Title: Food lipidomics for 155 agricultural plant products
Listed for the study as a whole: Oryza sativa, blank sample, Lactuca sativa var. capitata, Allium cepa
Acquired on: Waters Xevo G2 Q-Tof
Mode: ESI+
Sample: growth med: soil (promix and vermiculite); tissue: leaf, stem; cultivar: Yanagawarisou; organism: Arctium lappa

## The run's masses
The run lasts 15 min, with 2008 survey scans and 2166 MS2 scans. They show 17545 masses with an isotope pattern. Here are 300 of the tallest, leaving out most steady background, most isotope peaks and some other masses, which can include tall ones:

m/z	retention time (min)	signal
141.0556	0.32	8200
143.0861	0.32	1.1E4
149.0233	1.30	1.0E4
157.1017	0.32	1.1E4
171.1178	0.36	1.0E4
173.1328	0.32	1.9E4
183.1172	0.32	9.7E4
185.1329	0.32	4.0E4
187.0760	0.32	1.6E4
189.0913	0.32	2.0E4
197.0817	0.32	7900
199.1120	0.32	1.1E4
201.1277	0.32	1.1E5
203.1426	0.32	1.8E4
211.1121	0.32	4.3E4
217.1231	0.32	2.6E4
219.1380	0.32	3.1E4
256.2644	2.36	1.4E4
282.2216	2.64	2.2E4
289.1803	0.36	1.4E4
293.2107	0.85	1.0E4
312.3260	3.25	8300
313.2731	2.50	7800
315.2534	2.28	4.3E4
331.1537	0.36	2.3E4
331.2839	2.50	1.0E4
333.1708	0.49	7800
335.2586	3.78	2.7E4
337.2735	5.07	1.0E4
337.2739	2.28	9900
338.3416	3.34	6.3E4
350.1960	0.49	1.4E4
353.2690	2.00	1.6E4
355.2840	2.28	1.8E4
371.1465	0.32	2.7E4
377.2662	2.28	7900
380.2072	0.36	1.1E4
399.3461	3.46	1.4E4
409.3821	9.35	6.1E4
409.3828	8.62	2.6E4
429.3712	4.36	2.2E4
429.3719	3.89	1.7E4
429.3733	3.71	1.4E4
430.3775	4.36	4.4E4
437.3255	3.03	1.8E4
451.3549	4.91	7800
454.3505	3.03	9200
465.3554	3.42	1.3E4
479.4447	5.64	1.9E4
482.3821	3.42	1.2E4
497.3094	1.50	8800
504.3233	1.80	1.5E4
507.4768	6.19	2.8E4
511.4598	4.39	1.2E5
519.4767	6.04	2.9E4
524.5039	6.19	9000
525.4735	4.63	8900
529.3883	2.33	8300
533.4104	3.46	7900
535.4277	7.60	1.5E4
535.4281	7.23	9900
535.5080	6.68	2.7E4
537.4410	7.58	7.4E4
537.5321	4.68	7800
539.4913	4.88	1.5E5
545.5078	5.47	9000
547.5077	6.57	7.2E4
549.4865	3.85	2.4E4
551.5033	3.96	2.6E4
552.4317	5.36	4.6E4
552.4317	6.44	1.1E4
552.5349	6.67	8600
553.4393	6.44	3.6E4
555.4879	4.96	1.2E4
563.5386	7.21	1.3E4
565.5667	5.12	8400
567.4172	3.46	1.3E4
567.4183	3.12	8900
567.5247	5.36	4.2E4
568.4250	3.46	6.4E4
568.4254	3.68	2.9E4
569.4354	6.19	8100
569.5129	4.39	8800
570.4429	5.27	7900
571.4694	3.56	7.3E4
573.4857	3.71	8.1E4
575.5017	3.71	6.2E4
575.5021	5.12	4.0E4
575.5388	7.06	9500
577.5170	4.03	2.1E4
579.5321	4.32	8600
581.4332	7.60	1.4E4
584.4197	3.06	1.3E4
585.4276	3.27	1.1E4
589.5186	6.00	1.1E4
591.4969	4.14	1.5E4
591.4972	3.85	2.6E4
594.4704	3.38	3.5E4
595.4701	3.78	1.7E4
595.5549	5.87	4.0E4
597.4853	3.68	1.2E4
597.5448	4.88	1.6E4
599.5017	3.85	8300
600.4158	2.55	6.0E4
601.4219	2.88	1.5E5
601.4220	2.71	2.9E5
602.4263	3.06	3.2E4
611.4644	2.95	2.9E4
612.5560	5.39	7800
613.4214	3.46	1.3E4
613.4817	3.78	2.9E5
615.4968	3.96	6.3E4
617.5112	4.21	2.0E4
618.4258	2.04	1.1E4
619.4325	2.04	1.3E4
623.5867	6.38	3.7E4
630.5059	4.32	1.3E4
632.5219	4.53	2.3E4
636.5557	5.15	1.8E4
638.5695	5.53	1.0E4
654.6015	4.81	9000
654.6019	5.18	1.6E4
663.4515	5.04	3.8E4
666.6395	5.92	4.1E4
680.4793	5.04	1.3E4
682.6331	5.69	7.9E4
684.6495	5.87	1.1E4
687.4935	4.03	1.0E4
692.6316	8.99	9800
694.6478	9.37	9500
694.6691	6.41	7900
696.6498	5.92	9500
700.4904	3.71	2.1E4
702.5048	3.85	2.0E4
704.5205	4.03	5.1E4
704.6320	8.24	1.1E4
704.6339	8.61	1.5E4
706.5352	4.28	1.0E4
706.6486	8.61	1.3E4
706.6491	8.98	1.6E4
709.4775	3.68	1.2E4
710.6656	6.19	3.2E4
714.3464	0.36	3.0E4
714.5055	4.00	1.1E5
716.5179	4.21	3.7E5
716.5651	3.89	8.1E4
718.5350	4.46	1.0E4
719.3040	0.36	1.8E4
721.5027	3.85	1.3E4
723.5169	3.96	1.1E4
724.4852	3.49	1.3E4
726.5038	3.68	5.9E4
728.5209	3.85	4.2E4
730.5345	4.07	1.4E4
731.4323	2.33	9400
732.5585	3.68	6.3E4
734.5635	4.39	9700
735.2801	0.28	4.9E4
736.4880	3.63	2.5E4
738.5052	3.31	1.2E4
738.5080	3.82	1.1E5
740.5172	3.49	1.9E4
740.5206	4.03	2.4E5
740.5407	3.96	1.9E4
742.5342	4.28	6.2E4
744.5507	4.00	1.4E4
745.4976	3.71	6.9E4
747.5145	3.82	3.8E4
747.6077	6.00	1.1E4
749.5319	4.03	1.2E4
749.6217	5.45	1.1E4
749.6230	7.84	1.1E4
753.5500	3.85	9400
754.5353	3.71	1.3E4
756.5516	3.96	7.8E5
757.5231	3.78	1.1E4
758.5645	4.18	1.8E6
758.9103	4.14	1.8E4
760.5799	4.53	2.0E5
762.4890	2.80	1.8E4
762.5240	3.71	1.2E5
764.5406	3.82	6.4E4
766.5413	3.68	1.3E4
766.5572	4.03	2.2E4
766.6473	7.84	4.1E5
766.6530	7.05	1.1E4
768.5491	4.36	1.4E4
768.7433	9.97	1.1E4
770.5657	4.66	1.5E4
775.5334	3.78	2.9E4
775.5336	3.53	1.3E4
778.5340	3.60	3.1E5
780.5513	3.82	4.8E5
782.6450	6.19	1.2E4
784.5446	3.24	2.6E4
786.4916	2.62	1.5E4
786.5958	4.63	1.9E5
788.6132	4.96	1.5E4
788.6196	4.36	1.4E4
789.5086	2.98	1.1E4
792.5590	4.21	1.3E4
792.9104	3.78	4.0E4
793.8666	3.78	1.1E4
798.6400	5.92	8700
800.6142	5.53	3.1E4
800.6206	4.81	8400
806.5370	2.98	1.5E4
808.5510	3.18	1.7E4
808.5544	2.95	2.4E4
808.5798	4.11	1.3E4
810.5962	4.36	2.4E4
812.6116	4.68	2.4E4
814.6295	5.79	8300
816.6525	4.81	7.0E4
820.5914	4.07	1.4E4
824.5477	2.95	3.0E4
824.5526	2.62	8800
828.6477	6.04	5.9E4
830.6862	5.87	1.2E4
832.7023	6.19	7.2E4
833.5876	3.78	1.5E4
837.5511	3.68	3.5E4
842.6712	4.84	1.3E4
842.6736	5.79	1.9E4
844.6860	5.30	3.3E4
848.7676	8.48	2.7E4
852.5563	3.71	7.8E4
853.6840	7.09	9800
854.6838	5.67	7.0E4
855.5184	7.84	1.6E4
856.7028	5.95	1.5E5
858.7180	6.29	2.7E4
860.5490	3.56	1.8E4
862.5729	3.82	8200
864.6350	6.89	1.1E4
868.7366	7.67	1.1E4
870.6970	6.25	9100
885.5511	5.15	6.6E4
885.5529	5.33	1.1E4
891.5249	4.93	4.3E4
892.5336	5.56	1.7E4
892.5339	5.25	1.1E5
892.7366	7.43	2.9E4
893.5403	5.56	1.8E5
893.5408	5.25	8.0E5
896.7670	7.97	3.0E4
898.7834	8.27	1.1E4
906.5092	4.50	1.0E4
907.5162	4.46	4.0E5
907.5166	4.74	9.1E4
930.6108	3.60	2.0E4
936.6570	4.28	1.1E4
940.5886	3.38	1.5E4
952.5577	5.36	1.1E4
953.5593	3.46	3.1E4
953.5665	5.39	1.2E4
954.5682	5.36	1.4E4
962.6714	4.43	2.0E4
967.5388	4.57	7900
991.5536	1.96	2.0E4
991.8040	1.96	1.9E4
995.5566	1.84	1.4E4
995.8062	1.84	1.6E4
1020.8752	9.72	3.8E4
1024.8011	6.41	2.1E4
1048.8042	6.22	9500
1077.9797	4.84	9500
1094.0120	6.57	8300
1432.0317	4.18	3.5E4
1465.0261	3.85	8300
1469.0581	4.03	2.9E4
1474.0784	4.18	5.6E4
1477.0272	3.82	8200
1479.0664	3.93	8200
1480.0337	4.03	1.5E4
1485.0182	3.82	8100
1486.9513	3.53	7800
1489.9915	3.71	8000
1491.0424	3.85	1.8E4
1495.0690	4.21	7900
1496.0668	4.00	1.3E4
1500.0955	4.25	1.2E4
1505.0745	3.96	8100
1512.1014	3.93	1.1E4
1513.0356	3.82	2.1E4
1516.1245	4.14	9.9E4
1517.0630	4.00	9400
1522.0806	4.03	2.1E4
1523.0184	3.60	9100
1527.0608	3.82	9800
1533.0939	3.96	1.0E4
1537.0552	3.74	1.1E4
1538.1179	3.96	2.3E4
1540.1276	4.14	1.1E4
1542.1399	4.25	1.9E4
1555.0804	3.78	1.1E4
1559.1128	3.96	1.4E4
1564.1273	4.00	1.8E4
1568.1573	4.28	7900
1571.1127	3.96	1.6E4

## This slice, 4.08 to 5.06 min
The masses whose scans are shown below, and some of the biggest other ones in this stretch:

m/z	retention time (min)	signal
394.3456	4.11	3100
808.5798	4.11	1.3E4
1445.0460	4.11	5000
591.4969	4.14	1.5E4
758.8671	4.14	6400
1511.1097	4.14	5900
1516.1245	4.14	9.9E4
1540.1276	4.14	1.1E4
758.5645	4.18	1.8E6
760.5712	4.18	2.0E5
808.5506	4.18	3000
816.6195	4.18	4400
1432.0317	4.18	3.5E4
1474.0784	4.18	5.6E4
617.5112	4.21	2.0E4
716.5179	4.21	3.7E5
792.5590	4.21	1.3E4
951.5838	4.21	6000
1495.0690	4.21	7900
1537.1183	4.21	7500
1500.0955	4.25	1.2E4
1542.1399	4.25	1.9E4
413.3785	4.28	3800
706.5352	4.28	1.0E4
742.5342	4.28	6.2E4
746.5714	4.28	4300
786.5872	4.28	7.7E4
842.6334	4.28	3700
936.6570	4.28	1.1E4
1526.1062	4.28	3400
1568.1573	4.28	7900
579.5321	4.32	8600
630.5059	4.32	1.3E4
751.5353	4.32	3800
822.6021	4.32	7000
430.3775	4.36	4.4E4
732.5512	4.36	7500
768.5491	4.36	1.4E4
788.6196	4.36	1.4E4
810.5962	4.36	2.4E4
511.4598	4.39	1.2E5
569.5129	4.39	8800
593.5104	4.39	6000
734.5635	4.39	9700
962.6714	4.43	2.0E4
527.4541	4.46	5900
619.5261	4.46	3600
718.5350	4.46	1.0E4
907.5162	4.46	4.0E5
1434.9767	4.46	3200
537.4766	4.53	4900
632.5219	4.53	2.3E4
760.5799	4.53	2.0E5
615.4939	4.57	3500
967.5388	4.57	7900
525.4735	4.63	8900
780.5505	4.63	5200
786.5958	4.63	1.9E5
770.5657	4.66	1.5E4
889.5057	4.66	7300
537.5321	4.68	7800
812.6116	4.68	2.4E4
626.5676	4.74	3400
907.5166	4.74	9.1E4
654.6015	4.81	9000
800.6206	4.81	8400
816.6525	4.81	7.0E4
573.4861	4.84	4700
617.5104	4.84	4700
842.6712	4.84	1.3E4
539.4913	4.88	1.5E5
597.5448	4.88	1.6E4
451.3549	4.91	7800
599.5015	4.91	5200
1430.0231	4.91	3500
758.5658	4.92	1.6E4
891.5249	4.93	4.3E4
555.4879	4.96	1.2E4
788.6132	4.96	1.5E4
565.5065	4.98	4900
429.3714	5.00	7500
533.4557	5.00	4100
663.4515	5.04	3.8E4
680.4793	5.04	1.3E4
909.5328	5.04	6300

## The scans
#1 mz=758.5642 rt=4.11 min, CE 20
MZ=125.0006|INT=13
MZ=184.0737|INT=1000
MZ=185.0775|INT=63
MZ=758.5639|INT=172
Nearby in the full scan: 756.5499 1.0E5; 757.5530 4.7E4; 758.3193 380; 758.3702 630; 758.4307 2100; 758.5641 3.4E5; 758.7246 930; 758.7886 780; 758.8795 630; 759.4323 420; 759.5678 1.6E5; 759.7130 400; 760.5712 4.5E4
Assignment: C42H81NO8P+; most likely C42H80NO8P as [M+H]+. No structure assigned. Likely class: Glycerophospholipids. This scan alone may not settle the call.

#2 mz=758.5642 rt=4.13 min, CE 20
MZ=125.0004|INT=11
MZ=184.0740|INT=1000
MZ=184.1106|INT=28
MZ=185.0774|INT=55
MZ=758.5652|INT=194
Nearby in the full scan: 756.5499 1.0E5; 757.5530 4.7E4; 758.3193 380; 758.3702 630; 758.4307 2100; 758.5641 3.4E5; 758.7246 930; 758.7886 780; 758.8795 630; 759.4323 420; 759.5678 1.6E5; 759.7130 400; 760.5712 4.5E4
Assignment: C42H81NO8P+; most likely C42H80NO8P as [M+H]+. No structure assigned. This scan alone may not settle the call.

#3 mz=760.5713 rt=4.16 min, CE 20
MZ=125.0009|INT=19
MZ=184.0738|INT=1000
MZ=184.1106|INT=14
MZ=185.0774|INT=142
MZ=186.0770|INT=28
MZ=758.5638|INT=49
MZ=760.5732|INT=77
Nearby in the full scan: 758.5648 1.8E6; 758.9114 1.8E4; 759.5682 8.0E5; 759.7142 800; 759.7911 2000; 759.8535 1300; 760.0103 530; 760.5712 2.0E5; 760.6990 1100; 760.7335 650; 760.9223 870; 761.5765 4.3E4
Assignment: Probably PC 34:2, C42H80NO8P, as [M+H]+. The selected precursor is its M+2 isotope peak.

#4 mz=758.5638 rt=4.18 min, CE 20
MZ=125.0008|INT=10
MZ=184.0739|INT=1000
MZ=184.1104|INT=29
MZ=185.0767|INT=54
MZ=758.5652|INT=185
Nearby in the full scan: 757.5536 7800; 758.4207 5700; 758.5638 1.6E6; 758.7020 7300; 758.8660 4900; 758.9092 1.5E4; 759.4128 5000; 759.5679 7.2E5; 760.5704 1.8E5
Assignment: C42H81NO8P+; most likely C42H80NO8P as [M+H]+. No structure assigned. This scan alone may not settle the call.

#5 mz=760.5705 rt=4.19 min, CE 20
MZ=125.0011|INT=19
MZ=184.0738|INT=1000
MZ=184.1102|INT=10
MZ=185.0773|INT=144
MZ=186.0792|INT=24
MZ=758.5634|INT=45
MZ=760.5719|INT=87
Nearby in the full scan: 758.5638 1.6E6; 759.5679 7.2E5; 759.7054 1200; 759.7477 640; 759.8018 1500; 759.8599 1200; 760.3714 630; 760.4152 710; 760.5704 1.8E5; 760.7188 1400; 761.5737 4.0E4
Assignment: Probably PC 34:2, C42H80NO8P, as [M+H]+. The selected precursor is its M+2 isotope peak.

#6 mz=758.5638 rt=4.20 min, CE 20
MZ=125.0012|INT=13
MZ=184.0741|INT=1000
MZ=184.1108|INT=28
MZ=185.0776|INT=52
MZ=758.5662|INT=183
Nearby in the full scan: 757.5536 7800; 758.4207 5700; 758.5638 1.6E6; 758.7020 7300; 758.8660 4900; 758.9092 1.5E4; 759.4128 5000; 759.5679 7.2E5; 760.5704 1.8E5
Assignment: C42H81NO8P+; most likely C42H80NO8P as [M+H]+. No structure assigned. Likely class: Glycerophospholipids. This scan alone may not settle the call.

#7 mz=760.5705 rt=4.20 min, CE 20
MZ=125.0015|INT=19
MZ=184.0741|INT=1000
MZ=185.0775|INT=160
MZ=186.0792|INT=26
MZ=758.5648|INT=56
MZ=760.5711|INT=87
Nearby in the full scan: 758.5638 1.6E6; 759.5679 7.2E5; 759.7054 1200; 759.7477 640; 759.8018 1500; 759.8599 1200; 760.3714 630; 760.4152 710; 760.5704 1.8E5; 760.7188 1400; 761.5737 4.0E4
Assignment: Probably PC 34:2, C42H80NO8P, as [M+H]+. The selected precursor is its M+2 isotope peak.

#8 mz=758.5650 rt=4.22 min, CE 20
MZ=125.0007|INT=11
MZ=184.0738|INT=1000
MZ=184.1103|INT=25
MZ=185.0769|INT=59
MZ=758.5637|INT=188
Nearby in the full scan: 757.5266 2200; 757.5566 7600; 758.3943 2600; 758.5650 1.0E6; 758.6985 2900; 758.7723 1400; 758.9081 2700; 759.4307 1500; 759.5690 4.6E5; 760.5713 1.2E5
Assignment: Tentatively the lipid PC 34:2 (C42H80NO8P, [M+H]+).

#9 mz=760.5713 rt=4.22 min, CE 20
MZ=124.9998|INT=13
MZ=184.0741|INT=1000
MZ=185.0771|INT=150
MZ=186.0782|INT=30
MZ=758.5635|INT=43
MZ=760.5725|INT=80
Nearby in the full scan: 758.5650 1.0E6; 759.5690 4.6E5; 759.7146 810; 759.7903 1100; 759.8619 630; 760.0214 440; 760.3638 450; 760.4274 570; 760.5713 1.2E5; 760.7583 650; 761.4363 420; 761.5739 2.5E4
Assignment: Probably PC 34:2, C42H80NO8P, as [M+H]+. The selected precursor is its M+2 isotope peak.

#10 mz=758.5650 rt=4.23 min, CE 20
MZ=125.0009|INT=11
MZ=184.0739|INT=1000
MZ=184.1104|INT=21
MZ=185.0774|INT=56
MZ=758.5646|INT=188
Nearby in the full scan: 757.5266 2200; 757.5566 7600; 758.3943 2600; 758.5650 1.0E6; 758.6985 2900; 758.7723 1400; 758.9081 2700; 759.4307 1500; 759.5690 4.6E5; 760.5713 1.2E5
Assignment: Tentatively the lipid PC 34:2 (C42H80NO8P, [M+H]+).

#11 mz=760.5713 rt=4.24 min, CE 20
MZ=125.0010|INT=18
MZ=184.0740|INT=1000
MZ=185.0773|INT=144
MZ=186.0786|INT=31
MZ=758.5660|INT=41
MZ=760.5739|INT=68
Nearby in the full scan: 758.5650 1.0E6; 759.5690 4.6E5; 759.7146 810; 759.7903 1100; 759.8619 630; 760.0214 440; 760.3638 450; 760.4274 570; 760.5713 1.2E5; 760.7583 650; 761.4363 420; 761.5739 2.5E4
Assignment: Probably PC 34:2, C42H80NO8P, as [M+H]+. The selected precursor is its M+2 isotope peak.

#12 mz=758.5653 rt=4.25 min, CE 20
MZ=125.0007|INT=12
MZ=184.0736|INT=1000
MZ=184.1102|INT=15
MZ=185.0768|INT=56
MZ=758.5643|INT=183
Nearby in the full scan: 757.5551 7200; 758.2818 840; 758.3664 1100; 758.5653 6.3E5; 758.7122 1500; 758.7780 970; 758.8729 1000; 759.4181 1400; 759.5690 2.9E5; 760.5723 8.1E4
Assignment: Tentatively the lipid PC 34:2 (C42H80NO8P, [M+H]+).

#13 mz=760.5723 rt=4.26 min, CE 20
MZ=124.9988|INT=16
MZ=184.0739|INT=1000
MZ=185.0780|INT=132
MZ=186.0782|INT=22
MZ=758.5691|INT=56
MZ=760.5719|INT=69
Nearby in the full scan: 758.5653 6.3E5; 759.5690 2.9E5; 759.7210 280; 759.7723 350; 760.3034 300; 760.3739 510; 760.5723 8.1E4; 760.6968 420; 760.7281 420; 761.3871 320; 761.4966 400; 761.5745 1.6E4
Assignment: Probably PC 34:2, C42H80NO8P, as [M+H]+. The selected precursor is its M+2 isotope peak.

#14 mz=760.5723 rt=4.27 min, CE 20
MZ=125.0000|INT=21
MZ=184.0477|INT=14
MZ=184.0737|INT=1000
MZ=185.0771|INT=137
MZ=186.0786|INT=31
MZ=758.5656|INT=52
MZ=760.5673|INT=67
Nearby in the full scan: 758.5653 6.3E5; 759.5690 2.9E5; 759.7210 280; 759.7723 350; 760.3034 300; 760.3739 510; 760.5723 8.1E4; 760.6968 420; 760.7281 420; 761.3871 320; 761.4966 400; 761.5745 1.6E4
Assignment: Probably PC 34:2, C42H80NO8P, as [M+H]+. The selected precursor is its M+2 isotope peak.

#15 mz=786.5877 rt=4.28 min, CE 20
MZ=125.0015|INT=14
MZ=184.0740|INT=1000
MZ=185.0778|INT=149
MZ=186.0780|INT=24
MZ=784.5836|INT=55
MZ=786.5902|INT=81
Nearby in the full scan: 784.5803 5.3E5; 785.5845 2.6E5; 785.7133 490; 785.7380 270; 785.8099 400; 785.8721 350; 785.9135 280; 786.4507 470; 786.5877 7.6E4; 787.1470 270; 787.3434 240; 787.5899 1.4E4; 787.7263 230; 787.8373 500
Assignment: Probably PC 36:3, C44H82NO8P, as [M+H]+. The selected precursor is its M+2 isotope peak.

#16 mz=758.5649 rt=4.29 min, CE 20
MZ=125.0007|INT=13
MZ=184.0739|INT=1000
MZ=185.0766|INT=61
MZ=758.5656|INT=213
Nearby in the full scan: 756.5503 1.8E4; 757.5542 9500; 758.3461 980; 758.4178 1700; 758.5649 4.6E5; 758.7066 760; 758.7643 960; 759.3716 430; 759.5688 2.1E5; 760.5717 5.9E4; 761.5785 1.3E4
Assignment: Tentatively the lipid PC 34:2 (C42H80NO8P, [M+H]+).

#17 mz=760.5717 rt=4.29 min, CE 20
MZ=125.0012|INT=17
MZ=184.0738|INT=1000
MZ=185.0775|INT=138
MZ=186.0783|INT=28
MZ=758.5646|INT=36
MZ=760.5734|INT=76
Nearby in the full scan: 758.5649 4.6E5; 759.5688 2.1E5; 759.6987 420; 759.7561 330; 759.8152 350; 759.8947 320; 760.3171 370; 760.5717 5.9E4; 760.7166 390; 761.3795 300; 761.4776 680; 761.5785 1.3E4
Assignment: Probably PC 34:2, C42H80NO8P, as [M+H]+. The selected precursor is its M+2 isotope peak.

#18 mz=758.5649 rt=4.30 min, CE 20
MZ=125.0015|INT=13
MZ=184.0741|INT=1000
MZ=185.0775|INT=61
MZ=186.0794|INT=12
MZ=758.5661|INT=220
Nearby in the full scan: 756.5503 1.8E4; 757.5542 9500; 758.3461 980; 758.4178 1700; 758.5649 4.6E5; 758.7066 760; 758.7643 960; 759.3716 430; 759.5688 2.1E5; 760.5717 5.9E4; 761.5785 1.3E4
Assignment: Tentatively the lipid PC 34:2 (C42H80NO8P, [M+H]+).

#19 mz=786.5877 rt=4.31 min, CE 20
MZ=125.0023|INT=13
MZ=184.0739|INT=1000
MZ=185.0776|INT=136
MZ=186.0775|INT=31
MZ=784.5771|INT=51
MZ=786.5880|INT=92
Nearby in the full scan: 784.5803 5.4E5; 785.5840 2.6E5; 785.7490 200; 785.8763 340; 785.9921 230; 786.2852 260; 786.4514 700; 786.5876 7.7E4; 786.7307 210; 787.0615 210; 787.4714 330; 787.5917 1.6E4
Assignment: Probably PC 36:3, C44H82NO8P, as [M+H]+. The selected precursor is its M+2 isotope peak.

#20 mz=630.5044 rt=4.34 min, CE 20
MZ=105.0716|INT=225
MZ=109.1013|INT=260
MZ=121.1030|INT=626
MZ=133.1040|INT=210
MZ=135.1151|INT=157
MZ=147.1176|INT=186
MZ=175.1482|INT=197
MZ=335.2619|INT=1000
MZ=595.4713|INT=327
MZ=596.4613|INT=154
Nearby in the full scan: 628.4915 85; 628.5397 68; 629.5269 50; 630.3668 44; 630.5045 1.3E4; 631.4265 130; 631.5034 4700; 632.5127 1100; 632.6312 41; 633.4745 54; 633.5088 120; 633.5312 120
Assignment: Ion formula probably C39H68NO5+.
Annotated peaks:
105.0716 = C8H9+
109.1013 = C8H13+
121.1030 = C9H13+
135.1151 = C10H15+
147.1176 = C11H15+
175.1482 = C13H19+
595.4713 = C39H63O4+
596.4613 = C38H62NO4+

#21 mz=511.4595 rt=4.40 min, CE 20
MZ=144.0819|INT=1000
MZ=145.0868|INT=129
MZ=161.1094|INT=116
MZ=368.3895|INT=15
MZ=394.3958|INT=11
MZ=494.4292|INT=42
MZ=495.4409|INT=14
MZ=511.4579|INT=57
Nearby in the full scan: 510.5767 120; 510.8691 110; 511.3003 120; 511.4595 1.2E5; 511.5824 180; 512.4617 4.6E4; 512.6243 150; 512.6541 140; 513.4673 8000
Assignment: [M+H]+ of tryptamine-C24:0 (C34H58N2O); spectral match. CCCCCCCCCCCCCCCCCCCCCCCC(=O)NCCc1c[nH]c2ccccc12 The spectrum does not place double bonds or branches.
Annotated peaks:
144.0819 = C10H10N+
368.3895 = C24H50NO+
511.4579 = precursor

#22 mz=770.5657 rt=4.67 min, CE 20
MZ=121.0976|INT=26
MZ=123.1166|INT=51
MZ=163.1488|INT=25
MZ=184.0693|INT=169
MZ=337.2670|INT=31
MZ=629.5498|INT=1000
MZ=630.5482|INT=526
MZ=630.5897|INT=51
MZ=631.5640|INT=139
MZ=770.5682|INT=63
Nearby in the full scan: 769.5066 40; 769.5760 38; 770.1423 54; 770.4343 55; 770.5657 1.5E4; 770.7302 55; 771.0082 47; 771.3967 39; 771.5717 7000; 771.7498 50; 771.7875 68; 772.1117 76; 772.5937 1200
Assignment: Ion formula probably C43H81NO8P+. This scan alone may not settle the call.
Annotated peaks:
123.1166 = C9H15+
629.5498 = C41H73O4+
630.5482 = C40H72NO4+
770.5682 = precursor

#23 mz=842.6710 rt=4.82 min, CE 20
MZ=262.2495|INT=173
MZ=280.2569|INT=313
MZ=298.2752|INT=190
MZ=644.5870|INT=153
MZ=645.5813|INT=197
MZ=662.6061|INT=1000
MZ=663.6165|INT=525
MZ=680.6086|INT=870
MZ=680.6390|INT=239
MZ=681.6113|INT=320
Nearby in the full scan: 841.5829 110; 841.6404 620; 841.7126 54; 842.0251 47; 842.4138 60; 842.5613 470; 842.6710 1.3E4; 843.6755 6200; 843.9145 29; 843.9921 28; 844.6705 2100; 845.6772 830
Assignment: Tentatively the lipid HexCer 42:2;O4 (C48H91NO10, [M+H]+).
Annotated peaks:
298.2752 = C18H36NO2+
644.5870 = C38H78NO6+
645.5813 = C42H77O4+
662.6061 = C42H80NO4+
680.6390 = C46H82NO2+

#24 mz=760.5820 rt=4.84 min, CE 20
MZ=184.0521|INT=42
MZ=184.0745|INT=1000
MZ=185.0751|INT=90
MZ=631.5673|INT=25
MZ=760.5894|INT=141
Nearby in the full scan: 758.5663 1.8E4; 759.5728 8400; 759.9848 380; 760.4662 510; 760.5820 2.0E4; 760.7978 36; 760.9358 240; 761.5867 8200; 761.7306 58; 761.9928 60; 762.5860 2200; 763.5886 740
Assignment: C42H83NO8P+; most likely C42H82NO8P as [M+H]+. No structure assigned.

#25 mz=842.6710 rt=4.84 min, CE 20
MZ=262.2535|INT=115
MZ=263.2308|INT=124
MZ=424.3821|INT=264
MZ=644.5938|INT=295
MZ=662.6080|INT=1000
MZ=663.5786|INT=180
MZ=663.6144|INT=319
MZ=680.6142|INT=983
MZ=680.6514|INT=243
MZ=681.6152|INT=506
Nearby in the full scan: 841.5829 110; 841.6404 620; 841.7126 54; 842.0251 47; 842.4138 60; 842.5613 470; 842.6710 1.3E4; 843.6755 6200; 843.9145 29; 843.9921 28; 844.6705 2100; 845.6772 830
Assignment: Tentatively the lipid HexCer 42:2;O4 (C48H91NO10, [M+H]+).
Annotated peaks:
262.2535 = C18H32N+
424.3821 = C26H50NO3+
644.5938 = C42H78NO3+
662.6080 = C42H80NO4+
680.6142 = C42H82NO5+
680.6514 = C43H86NO4+
681.6152 = C46H81O3+

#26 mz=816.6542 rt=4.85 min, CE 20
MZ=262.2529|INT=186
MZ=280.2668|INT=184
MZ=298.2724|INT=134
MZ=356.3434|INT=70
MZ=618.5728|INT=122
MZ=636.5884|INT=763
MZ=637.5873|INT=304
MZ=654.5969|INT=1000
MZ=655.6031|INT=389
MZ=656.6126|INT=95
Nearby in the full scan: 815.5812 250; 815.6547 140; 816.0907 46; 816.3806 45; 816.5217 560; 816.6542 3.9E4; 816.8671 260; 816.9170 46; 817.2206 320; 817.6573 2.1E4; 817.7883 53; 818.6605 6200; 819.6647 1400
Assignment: Tentatively the lipid HexCer 40:1;O4 (C46H89NO10, [M+H]+).
Annotated peaks:
262.2529 = C18H32N+
298.2724 = C18H36NO2+
636.5884 = C40H78NO4+
637.5873 = C44H77O2+

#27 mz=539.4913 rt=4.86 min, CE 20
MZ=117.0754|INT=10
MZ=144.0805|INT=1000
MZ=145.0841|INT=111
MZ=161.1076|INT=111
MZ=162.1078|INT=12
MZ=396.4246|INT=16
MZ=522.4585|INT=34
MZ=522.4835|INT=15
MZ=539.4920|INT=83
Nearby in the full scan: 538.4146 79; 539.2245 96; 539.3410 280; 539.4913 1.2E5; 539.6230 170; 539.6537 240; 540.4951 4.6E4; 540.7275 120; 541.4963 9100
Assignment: [M+H]+ of C36H62N2O; a weak lead is N-Cerotoyltryptamine, CCCCCCCCCCCCCCCCCCCCCCCCCC(=O)NCCc1c[nH]c2ccccc12 or something close to it.
Annotated peaks:
144.0805 = C10H10N+
161.1076 = C10H13N2+
539.4920 = precursor

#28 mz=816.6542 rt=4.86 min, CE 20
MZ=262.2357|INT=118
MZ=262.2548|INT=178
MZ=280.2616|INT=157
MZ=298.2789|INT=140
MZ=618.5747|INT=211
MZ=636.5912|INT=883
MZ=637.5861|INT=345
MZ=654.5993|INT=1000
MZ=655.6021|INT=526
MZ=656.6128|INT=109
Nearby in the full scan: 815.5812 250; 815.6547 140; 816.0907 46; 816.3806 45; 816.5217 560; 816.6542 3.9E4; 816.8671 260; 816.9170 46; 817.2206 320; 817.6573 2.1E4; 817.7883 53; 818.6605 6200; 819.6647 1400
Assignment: Tentatively the lipid HexCer 40:1;O4 (C46H89NO10, [M+H]+).
Annotated peaks:
262.2357 = C14H32NO3+
262.2548 = C18H32N+
280.2616 = C18H34NO+
636.5912 = C40H78NO4+
637.5861 = C44H77O2+
654.5993 = C40H80NO5+
655.6021 = C44H79O3+
656.6128 = C40H82NO5+

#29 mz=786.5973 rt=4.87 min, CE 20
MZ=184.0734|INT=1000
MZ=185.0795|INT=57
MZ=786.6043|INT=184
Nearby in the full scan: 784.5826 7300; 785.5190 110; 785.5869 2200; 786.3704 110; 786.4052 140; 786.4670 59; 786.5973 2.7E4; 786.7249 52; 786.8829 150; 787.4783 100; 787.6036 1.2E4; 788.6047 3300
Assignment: Ion formula C44H85NO8P+; adduct and structure open. Likely class: Glycerophospholipids. This scan alone may not settle the call.
Annotated peaks:
184.0734 = C5H15NO4P+
786.6043 = precursor

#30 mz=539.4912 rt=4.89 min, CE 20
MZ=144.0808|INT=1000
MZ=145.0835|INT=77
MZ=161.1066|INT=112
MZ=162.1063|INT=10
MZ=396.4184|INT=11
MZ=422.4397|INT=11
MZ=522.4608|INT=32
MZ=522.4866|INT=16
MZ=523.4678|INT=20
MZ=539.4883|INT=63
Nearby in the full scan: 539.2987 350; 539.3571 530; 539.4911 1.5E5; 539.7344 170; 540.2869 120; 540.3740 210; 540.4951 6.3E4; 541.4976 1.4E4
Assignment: [M+H]+ of N-Cerotoyltryptamine (C36H62N2O); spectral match. CCCCCCCCCCCCCCCCCCCCCCCCCC(=O)NCCc1c[nH]c2ccccc12 Branching and double-bond position are not determined by this spectrum.
Annotated peaks:
144.0808 = C10H10N+
161.1066 = C10H13N2+
396.4184 = C26H54NO+
523.4678 = C35H59N2O+
539.4883 = precursor

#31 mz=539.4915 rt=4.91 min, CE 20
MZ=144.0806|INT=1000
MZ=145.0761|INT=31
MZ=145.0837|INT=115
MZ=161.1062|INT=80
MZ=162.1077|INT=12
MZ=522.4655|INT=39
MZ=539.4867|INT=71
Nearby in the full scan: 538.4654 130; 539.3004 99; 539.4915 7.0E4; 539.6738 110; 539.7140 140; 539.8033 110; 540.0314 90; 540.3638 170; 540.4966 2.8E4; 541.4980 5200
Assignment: [M+H]+ of C36H62N2O; a weak lead is N-Cerotoyltryptamine, CCCCCCCCCCCCCCCCCCCCCCCCCC(=O)NCCc1c[nH]c2ccccc12 or something close to it. Likely class: Indoles and derivatives.
Annotated peaks:
144.0806 = C10H10N+
161.1062 = C10H13N2+

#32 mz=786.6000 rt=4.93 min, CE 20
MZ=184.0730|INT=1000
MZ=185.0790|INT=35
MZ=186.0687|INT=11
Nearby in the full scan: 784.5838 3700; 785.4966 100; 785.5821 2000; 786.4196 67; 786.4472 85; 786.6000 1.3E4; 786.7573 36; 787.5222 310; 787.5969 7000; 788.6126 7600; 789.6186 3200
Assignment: Ion formula probably C44H85NO8P+.
Annotated peaks:
184.0730 = C5H15NO4P+

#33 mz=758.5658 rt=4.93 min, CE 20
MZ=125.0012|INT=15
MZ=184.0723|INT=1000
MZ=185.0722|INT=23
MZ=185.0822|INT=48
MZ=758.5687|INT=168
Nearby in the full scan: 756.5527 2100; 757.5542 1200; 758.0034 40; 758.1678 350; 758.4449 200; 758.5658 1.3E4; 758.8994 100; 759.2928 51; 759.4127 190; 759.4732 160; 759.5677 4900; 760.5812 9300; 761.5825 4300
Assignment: Tentatively the lipid PC 34:2 (C42H80NO8P, [M+H]+).
Annotated peaks:
184.0723 = C5H15NO4P+
185.0822 = C9H13O4+
758.5687 = precursor

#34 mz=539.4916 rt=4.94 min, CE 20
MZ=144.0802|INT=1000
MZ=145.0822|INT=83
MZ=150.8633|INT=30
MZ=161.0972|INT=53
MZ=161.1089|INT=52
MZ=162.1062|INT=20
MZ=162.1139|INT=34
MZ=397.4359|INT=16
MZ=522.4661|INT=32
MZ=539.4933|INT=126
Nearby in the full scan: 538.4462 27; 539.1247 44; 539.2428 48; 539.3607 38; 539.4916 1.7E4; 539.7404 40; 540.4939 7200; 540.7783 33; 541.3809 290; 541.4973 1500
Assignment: [M+H]+ of C36H62N2O; a weak lead is N-Cerotoyltryptamine, CCCCCCCCCCCCCCCCCCCCCCCCCC(=O)NCCc1c[nH]c2ccccc12 or something close to it.
Annotated peaks:
144.0802 = C10H10N+
161.0972 = C11H13O+
161.1089 = C10H13N2+
539.4933 = precursor

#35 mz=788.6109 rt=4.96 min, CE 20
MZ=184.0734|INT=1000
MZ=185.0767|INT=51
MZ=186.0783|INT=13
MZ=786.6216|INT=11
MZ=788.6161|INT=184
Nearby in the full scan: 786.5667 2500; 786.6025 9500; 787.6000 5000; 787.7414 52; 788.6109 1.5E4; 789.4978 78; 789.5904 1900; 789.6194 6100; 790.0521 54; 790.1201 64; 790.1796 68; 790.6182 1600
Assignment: C44H87NO8P+; most likely C44H86NO8P as [M+H]+. No structure assigned. This scan alone may not settle the call.
Annotated peaks:
184.0734 = C5H15NO4P+
788.6161 = precursor

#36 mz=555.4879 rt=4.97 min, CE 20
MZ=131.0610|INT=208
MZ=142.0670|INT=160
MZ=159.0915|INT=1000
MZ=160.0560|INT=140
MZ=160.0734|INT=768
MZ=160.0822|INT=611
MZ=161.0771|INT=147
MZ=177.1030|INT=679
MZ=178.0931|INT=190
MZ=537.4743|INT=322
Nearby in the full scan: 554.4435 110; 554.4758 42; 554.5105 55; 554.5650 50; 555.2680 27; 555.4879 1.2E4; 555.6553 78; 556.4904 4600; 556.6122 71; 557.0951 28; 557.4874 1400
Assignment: C36H63N2O2+; most likely C36H62N2O2 as [M+H]+. No structure assigned. Likely class: Indoles and derivatives. This scan alone may not settle the call.
Possible structures for C36H62N2O2 [M+H]+ (probability):
N-[2-(5-hydroxy-1H-indol-3-yl)ethyl]hexacosanamide, CCCCCCCCCCCCCCCCCCCCCCCCCC(=O)NCCc1c[nH]c2ccc(O)cc12: 40%
none of these: 60%
Annotated peaks:
131.0610 = C8H7N2+
142.0670 = C10H8N+
159.0915 = C10H11N2+
177.1030 = C10H13N2O+
537.4743 = C36H61N2O+

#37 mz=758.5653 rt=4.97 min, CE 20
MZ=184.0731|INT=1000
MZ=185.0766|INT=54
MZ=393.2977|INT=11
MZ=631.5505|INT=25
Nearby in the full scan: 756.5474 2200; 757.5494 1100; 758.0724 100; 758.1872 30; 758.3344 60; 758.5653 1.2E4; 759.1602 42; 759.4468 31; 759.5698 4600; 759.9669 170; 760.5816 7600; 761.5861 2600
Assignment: Probably PC 34:2, C42H80NO8P, as [M+H]+.
Annotated peaks:
184.0731 = C5H15NO4P+

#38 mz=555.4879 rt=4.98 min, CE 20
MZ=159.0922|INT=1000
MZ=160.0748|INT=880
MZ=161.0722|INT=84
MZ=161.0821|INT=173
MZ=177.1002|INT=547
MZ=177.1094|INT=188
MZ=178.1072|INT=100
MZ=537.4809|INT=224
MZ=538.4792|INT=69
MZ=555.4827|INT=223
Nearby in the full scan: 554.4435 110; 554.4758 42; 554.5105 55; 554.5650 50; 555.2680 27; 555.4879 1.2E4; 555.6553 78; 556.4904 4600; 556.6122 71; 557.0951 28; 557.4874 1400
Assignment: [M+H]+ of C36H62N2O2; probably N-[2-(5-hydroxy-1H-indol-3-yl)ethyl]hexacosanamide, CCCCCCCCCCCCCCCCCCCCCCCCCC(=O)NCCc1c[nH]c2ccc(O)cc12 or a near isomer. Likely class: Indoles and derivatives.
Annotated peaks:
159.0922 = C10H11N2+
160.0748 = C10H10NO+
161.0722 = C9H9N2O+
537.4809 = C36H61N2O+
555.4827 = precursor

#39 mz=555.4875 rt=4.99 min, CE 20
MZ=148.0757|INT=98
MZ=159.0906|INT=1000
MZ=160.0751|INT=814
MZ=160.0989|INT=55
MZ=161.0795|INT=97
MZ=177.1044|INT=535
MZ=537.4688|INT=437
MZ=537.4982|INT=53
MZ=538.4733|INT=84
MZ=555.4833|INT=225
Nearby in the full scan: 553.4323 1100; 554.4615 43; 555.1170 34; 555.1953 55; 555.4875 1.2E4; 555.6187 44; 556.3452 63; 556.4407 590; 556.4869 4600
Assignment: [M+H]+ of C36H62N2O2; probably N-[2-(5-hydroxy-1H-indol-3-yl)ethyl]hexacosanamide, CCCCCCCCCCCCCCCCCCCCCCCCCC(=O)NCCc1c[nH]c2ccc(O)cc12 or a near isomer. Likely class: Indoles and derivatives.
Annotated peaks:
148.0757 = C9H10NO+
159.0906 = C10H11N2+
160.0751 = C10H10NO+
555.4833 = precursor

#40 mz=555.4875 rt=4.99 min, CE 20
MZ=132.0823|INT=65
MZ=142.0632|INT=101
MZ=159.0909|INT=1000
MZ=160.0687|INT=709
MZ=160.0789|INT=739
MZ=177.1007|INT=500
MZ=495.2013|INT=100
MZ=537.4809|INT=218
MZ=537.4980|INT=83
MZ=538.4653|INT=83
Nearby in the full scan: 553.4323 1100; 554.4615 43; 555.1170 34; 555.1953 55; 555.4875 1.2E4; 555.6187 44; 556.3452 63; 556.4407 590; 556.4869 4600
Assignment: C36H63N2O2+; most likely C36H62N2O2 as [M+H]+. No structure assigned.
Possible structures for C36H62N2O2 [M+H]+ (probability):
N-[2-(5-hydroxy-1H-indol-3-yl)ethyl]hexacosanamide, CCCCCCCCCCCCCCCCCCCCCCCCCC(=O)NCCc1c[nH]c2ccc(O)cc12: 50%
none of these: 50%
Annotated peaks:
132.0823 = C9H10N+
159.0909 = C10H11N2+
177.1007 = C10H13N2O+
537.4809 = C36H61N2O+
538.4653 = C36H60NO2+

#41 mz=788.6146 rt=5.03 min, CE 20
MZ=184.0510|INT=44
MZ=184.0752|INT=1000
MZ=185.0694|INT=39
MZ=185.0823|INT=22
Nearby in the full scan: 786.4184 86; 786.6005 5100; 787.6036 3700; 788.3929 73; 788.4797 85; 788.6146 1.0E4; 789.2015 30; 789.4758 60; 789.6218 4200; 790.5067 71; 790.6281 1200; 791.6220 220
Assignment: C44H87NO8P+; most likely C44H86NO8P as [M+H]+. No structure assigned. This scan alone may not settle the call.

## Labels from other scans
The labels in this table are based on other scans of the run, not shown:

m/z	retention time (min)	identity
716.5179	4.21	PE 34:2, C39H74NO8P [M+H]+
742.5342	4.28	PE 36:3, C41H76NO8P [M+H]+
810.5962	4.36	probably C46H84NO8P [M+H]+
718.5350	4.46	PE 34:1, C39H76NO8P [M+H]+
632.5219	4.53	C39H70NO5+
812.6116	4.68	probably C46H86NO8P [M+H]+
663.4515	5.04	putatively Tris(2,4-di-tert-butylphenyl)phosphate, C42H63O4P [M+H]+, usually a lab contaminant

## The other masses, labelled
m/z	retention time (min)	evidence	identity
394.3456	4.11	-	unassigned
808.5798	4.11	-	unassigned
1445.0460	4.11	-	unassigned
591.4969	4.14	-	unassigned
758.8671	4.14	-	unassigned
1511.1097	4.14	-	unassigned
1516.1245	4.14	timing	probably [2M+H]+ of the molecule that gives 758.5645 (tentatively PC 34:2)
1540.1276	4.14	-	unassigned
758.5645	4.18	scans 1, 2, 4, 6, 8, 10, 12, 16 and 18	tentatively PC 34:2, C42H80NO8P [M+H]+
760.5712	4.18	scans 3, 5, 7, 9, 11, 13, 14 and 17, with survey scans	probably an isotope peak of 758.5645
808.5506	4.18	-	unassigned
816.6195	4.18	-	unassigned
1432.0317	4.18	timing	probably [2M+H]+ of the molecule that gives 716.5179 (PE 34:2)
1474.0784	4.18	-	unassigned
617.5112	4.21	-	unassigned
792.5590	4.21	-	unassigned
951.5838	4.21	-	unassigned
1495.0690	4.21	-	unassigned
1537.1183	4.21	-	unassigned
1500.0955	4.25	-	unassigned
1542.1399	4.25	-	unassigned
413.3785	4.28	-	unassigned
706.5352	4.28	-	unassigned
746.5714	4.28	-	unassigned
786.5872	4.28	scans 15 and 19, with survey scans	probably an isotope peak of 784.5800
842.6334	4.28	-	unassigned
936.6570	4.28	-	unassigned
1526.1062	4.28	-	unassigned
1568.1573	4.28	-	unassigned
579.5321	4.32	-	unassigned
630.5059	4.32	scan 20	tentatively C39H68NO5+
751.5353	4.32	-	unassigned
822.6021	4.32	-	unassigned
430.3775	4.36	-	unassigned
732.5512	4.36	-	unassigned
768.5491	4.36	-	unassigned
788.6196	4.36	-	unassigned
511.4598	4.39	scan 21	putatively tryptamine-C24:0 or an isomer, C34H58N2O [M+H]+
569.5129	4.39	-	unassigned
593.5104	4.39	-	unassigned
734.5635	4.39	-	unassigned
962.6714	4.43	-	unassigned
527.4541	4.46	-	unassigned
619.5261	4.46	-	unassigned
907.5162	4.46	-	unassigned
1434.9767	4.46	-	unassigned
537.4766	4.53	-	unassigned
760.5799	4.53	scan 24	probably C42H82NO8P [M+H]+
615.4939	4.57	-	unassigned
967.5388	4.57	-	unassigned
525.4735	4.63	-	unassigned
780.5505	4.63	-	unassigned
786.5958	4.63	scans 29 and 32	probably C44H85NO8P+
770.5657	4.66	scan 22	tentatively C43H81NO8P+
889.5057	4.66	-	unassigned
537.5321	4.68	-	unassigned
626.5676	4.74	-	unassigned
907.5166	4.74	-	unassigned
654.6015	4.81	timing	probably an in-source fragment of the molecule that gives 816.6525 (tentatively HexCer 40:1;O4)
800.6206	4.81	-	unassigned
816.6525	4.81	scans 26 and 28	tentatively HexCer 40:1;O4, C46H89NO10 [M+H]+
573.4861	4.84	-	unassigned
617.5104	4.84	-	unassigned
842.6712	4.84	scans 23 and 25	tentatively HexCer 42:2;O4, C48H91NO10 [M+H]+
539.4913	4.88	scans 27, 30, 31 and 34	putatively N-Cerotoyltryptamine or an isomer, C36H62N2O [M+H]+
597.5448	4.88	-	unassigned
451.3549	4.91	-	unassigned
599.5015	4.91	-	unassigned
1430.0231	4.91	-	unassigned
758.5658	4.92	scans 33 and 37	likely PC 34:2, C42H80NO8P [M+H]+
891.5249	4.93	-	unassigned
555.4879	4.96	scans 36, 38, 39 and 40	likely N-[2-(5-hydroxy-1H-indol-3-yl)ethyl]hexacosanamide or an isomer, C36H62N2O2 [M+H]+
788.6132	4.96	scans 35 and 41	probably C44H86NO8P [M+H]+
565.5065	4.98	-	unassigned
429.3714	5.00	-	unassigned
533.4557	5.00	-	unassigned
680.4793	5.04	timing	probably [M+NH4]+ of the molecule that gives 663.4515 (putatively Tris(2,4-di-tert-butylphenyl)phosphate), usually a lab contaminant
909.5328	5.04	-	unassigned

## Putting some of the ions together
- At 4.18 min, 2 masses probably come from one molecule, tentatively PC 34:2 (C42H80NO8P): 758.5645 [M+H]+ and 1516.1245 [2M+H]+.
- At 4.21 min, 2 masses probably come from one molecule, PE 34:2 (C39H74NO8P): 716.5179 [M+H]+ and 1432.0317 [2M+H]+.
- At 4.81 min, 2 masses probably come from one molecule, tentatively HexCer 40:1;O4 (C46H89NO10): 816.6525 [M+H]+ and 654.6015 fragment.
- At 5.04 min, 2 masses probably come from one molecule, putatively Tris(2,4-di-tert-butylphenyl)phosphate (C42H63O4P), usually a lab contaminant: 663.4515 [M+H]+ and 680.4793 [M+NH4]+.